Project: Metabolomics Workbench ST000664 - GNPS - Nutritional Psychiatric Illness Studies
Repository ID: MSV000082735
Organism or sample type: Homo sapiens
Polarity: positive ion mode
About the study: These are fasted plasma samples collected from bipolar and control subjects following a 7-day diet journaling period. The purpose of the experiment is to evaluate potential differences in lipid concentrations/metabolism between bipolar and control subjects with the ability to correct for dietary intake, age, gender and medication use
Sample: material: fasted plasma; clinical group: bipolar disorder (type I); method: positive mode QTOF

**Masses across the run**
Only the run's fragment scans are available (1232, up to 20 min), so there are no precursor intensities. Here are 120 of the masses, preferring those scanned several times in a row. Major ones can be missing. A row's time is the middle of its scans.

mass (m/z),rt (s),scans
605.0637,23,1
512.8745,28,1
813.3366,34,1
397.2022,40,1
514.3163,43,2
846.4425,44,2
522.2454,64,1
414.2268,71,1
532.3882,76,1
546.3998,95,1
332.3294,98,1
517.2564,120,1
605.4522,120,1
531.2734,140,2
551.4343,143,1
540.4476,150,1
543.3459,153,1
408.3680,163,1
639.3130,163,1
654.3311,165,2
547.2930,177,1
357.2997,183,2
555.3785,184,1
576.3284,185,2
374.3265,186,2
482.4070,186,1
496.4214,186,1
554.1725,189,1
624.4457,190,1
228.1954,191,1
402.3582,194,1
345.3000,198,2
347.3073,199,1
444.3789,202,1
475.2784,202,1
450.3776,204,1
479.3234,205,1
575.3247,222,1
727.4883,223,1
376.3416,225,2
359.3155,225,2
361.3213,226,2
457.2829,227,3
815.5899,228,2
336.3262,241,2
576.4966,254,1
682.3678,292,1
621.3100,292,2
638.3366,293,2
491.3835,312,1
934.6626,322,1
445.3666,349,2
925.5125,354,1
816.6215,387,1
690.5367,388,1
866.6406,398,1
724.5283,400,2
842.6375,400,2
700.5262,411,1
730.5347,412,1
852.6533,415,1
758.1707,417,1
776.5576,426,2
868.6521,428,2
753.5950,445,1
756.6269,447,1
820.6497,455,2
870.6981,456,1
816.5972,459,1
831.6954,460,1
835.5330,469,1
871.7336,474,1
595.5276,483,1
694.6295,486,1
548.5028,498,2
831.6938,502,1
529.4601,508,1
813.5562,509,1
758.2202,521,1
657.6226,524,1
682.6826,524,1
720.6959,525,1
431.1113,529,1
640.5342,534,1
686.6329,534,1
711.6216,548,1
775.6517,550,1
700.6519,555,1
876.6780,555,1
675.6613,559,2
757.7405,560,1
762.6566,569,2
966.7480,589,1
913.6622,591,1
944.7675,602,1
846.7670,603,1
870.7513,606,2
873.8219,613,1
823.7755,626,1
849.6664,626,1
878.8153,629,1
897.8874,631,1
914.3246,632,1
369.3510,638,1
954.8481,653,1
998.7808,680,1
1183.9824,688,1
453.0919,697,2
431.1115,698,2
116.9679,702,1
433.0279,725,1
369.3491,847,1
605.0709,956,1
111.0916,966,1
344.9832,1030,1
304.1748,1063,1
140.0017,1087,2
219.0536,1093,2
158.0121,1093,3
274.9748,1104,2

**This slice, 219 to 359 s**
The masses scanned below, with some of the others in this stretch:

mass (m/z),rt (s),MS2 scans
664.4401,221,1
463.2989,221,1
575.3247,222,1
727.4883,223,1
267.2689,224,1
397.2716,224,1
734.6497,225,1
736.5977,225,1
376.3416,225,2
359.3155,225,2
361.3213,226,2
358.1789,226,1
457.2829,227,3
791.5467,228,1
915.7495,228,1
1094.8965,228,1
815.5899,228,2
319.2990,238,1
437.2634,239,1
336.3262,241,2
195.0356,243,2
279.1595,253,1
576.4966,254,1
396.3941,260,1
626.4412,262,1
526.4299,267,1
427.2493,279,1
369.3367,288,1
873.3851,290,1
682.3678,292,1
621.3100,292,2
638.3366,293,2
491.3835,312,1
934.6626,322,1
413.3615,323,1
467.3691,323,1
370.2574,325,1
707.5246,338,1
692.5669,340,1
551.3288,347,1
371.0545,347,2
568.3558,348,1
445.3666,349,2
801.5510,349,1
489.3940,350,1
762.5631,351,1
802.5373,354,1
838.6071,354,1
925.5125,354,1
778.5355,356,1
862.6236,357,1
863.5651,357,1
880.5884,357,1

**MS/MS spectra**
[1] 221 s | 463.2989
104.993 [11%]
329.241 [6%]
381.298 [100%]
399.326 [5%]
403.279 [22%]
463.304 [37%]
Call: Ranked ion formulas (unconfirmed): C22H43N2O8+ 0.15. Losses from the precursor: C2H4O2 to 403.279.

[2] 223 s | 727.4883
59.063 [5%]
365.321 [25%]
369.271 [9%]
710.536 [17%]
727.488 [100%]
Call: Tentative composition C42H67N2O8+. This ion alone may not settle the call.

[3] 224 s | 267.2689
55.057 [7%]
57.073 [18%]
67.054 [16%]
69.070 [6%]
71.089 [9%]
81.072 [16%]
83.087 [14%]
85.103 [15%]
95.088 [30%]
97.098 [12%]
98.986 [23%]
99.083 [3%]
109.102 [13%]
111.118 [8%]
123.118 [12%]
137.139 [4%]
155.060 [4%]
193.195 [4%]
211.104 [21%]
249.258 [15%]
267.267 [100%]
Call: Composition C18H35O+; not identified further.

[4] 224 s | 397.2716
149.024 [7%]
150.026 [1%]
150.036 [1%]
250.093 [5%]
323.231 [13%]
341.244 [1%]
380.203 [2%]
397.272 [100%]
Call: Composition C21H42KO4+; not identified further. This ion alone may not settle the call.

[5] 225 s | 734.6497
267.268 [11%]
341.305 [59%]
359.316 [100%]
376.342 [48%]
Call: A weak lead: MG 18:0, C21H42O4, [2M+NH4]+. This ion alone may not settle the call.
Peak assignments: 376.342 C21H46NO4+ | 359.316 C21H43O4+ | 341.305 C21H41O3+ | 267.268 C18H35O+

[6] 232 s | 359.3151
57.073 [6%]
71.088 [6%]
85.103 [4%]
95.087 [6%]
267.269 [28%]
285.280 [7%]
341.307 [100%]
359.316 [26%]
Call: Comes out with scan 5, and the two masses fit one molecule, C21H42O4, as [2M+NH4]+ there and [M+H]+ here. C21H42O4, [M+H]+: MG 18:0 or an isomer (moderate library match). The spectrum gives chain length, not branching or attachment site.
Peak assignments: 359.316 C21H43O4+ precursor | 341.307 C21H41O3+ | 285.280 C18H37O2+ | 267.269 C18H35O+ | 95.087 C7H11+

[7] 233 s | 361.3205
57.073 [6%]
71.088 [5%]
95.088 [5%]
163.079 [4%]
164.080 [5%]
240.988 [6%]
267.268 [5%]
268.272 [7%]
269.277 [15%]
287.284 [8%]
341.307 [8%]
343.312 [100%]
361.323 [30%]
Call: Tentative composition C21H43O4+. The selected precursor is its M+2 isotope peak.

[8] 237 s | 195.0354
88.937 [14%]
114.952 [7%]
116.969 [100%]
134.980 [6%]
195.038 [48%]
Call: Likely inorganic or metal-containing ion.

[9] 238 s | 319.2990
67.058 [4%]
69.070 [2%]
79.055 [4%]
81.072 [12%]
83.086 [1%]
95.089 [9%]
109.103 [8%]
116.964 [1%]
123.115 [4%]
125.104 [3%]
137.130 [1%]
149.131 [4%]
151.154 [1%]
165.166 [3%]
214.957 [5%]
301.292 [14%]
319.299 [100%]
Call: Tentative composition C22H39O+. A better scan would help confirm this.

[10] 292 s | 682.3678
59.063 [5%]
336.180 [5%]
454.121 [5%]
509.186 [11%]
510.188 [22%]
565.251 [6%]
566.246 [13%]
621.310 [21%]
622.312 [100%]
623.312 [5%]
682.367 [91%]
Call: Ranked ion formulas (unconfirmed): C31H56NO15+ 0.09.

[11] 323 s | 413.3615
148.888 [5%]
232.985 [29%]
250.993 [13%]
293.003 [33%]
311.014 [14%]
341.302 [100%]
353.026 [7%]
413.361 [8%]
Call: Tentative composition C25H49O4+.

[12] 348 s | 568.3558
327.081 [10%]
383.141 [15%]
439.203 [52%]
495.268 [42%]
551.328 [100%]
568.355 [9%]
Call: Likely formula C34H47O4P ([M+NH4]+, ion C34H51NO4P+).
Structure candidates for C34H47O4P [M+NH4]+, most likely first: bis(2,4-ditert-butylphenyl) phenyl phosphate, CC(C)(C)c1ccc(OP(=O)(Oc2ccccc2)Oc2ccc(C(C)(C)C)cc2C(C)(C)C)c(C(C)(C)C)c1: 22% | CC(C)(C)c1ccc(OP(=O)(Oc2ccc(C(C)(C)C)cc2)Oc2ccc(C(C)(C)C)cc2C(C)(C)C)cc1 (in silico): 12% | something else: 66%
Peak assignments: 568.355 C34H51NO4P+ precursor | 551.328 C34H48O4P+ | 495.268 C30H40O4P+ | 439.203 C26H32O4P+ | 383.141 C22H24O4P+ | 327.081 C18H16O4P+

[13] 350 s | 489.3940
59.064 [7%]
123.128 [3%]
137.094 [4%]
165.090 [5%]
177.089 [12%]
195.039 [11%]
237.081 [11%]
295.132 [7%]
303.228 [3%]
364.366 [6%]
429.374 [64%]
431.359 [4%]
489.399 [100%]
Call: Tentative composition C31H53O4+. A better scan would help confirm this.
Peak assignments: 489.399 C31H53O4+ precursor | 429.374 C29H49O2+ | 165.090 C10H13O2+

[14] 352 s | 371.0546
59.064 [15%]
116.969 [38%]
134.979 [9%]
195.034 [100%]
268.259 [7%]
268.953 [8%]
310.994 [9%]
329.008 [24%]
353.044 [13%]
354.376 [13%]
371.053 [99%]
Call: Likely metal adduct ion. A better scan would help confirm this.

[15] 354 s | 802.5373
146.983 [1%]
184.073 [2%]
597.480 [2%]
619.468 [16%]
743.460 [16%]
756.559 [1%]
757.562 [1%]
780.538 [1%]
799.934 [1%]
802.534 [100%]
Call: Probably PC 36:5, C44H78NO8P, as [M+Na]+.
Peak assignments: 802.534 C44H78NNaO8P+ precursor | 743.460 C41H69NaO8P+ | 146.983 C2H5NaO4P+

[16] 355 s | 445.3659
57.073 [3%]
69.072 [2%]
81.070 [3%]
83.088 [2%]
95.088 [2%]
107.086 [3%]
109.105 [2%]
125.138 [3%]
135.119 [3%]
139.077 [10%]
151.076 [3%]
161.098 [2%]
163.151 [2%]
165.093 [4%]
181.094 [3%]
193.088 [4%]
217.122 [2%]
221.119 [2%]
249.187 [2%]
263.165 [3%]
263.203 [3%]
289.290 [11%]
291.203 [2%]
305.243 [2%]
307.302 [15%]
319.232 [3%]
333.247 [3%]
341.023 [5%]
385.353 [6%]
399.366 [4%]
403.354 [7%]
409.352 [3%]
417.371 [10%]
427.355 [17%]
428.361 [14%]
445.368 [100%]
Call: Tentative composition C29H49O3+.
Structure candidates for C29H48O3 [M+H]+, most likely first: Cc1c(C)c2c(c(C)c1O)CC(=O)C(C)(CCCC(C)CCCC(C)CCCC(C)C)O2: 7% | Cc1c(C)c2c(c(C=O)c1O)CCC(C)(CCCC(C)CCCC(C)CCCC(C)C)O2: 6% | Cc1c(C)c2c(c(C)c1O)C(=O)CC(C)(CCCC(C)CCCC(C)CCCC(C)C)O2: 4% | something else: 83%
Peak assignments: 445.368 C29H49O3+ precursor | 427.355 C29H47O2+ | 417.371 C28H49O2+ | 399.366 C28H47O+ | 307.302 C21H39O+ | 289.290 C21H37+ | 263.203 C17H27O2+ | 263.165 C16H23O3+ | 249.187 C16H25O2+ | 221.119 C13H17O3+ | 217.122 C14H17O2+ | 193.088 C11H13O3+ | 151.076 C9H11O2+ | 139.077 C8H11O2+ | 107.086 C8H11+ | 81.070 C6H9+

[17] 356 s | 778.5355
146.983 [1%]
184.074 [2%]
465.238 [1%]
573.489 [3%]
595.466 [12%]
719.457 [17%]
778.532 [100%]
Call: Tentative composition C42H78NNaO8P+.

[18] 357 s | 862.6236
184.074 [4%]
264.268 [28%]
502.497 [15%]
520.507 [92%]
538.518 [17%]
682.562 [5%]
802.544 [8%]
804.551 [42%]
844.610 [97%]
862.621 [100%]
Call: A weak lead: Hex2Cer 34:1;O2, C46H87NO13, [M+H]+.
Peak assignments: 862.621 C46H88NO13+ precursor | 844.610 C46H86NO12+ | 804.551 C42H78NO13+ | 682.562 C40H76NO7+ | 538.518 C34H68NO3+ | 520.507 C34H66NO2+ | 502.497 C34H64NO+ | 264.268 C18H34N+

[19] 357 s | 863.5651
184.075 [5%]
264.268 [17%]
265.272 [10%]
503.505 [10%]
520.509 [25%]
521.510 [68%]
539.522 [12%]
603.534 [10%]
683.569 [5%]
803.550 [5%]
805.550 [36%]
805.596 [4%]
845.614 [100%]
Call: Tentative composition C45H84O13P+.

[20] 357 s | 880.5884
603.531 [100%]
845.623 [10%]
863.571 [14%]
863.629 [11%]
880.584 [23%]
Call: [M+NH4]+ of PI 36:2, C45H83O13P (rule-based lipid annotation).
Peak assignments: 880.584 C45H87NO13P+ precursor | 863.571 C45H84O13P+

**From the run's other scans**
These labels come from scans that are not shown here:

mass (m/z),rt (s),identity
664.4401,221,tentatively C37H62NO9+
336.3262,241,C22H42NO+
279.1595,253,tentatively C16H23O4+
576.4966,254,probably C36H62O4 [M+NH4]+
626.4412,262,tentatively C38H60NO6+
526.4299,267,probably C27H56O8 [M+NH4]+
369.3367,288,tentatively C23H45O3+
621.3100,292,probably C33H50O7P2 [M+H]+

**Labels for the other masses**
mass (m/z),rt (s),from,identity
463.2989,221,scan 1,no label
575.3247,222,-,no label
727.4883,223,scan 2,tentatively C42H67N2O8+
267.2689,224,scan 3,probably C18H35O+
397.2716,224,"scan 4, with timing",probably [M+K]+ of the molecule that gives 359.3155 (tentatively MG 18:0 or an isomer)
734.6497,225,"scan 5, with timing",probably [2M+NH4]+ of the molecule that gives 359.3155 (tentatively MG 18:0 or an isomer)
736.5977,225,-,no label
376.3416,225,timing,probably [M+NH4]+ of the molecule that gives 359.3155 (tentatively MG 18:0 or an isomer)
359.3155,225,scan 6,"tentatively MG 18:0 or an isomer, C21H42O4 [M+H]+"
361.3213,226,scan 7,perhaps an isotope peak of C21H43O4+
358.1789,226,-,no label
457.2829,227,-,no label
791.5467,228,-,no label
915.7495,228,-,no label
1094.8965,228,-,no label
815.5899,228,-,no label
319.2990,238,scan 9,tentatively C22H39O+
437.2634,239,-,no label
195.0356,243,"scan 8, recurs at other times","probably an inorganic or metal-containing ion (perhaps background, or a peak's tail)"
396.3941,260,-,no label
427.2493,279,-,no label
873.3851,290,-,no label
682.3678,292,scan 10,no label
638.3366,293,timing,probably [M+NH4]+ of the molecule that gives 621.3100 (C33H50O7P2)
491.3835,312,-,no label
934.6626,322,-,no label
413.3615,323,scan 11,tentatively C25H49O4+
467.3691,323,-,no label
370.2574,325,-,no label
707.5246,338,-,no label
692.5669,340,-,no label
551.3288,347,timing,probably [M+H]+ of the molecule that gives 568.3558 (C34H47O4P)
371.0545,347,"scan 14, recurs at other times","probably a metal adduct ion (perhaps background, or a peak's tail)"
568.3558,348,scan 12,probably C34H47O4P [M+NH4]+
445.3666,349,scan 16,tentatively C29H49O3+
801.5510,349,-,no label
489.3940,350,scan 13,tentatively C31H53O4+
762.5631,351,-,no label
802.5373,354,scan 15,"likely PC 36:5, C44H78NO8P [M+Na]+"
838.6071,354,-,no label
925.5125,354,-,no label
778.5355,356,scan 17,tentatively C42H78NNaO8P+
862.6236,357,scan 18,"tentatively Hex2Cer 34:1;O2, C46H87NO13 [M+H]+"
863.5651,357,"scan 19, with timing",probably [M+H]+ of the molecule that gives 880.5884 (PI 36:2)
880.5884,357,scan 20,"PI 36:2, C45H83O13P [M+NH4]+"

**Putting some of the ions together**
- At 225 s, 4 masses probably come from one molecule, tentatively MG 18:0 or an isomer (C21H42O4): 359.3155 [M+H]+, 376.3416 [M+NH4]+, 397.2716 [M+K]+ and 734.6497 [2M+NH4]+.
- At 292 s, 2 masses probably come from one molecule, C33H50O7P2: 621.3100 [M+H]+ and 638.3366 [M+NH4]+.
- At 348 s, 2 masses probably come from one molecule, C34H47O4P: 568.3558 [M+NH4]+ and 551.3288 [M+H]+.
- At 357 s, 2 masses probably come from one molecule, PI 36:2 (C45H83O13P): 880.5884 [M+NH4]+ and 863.5651 [M+H]+.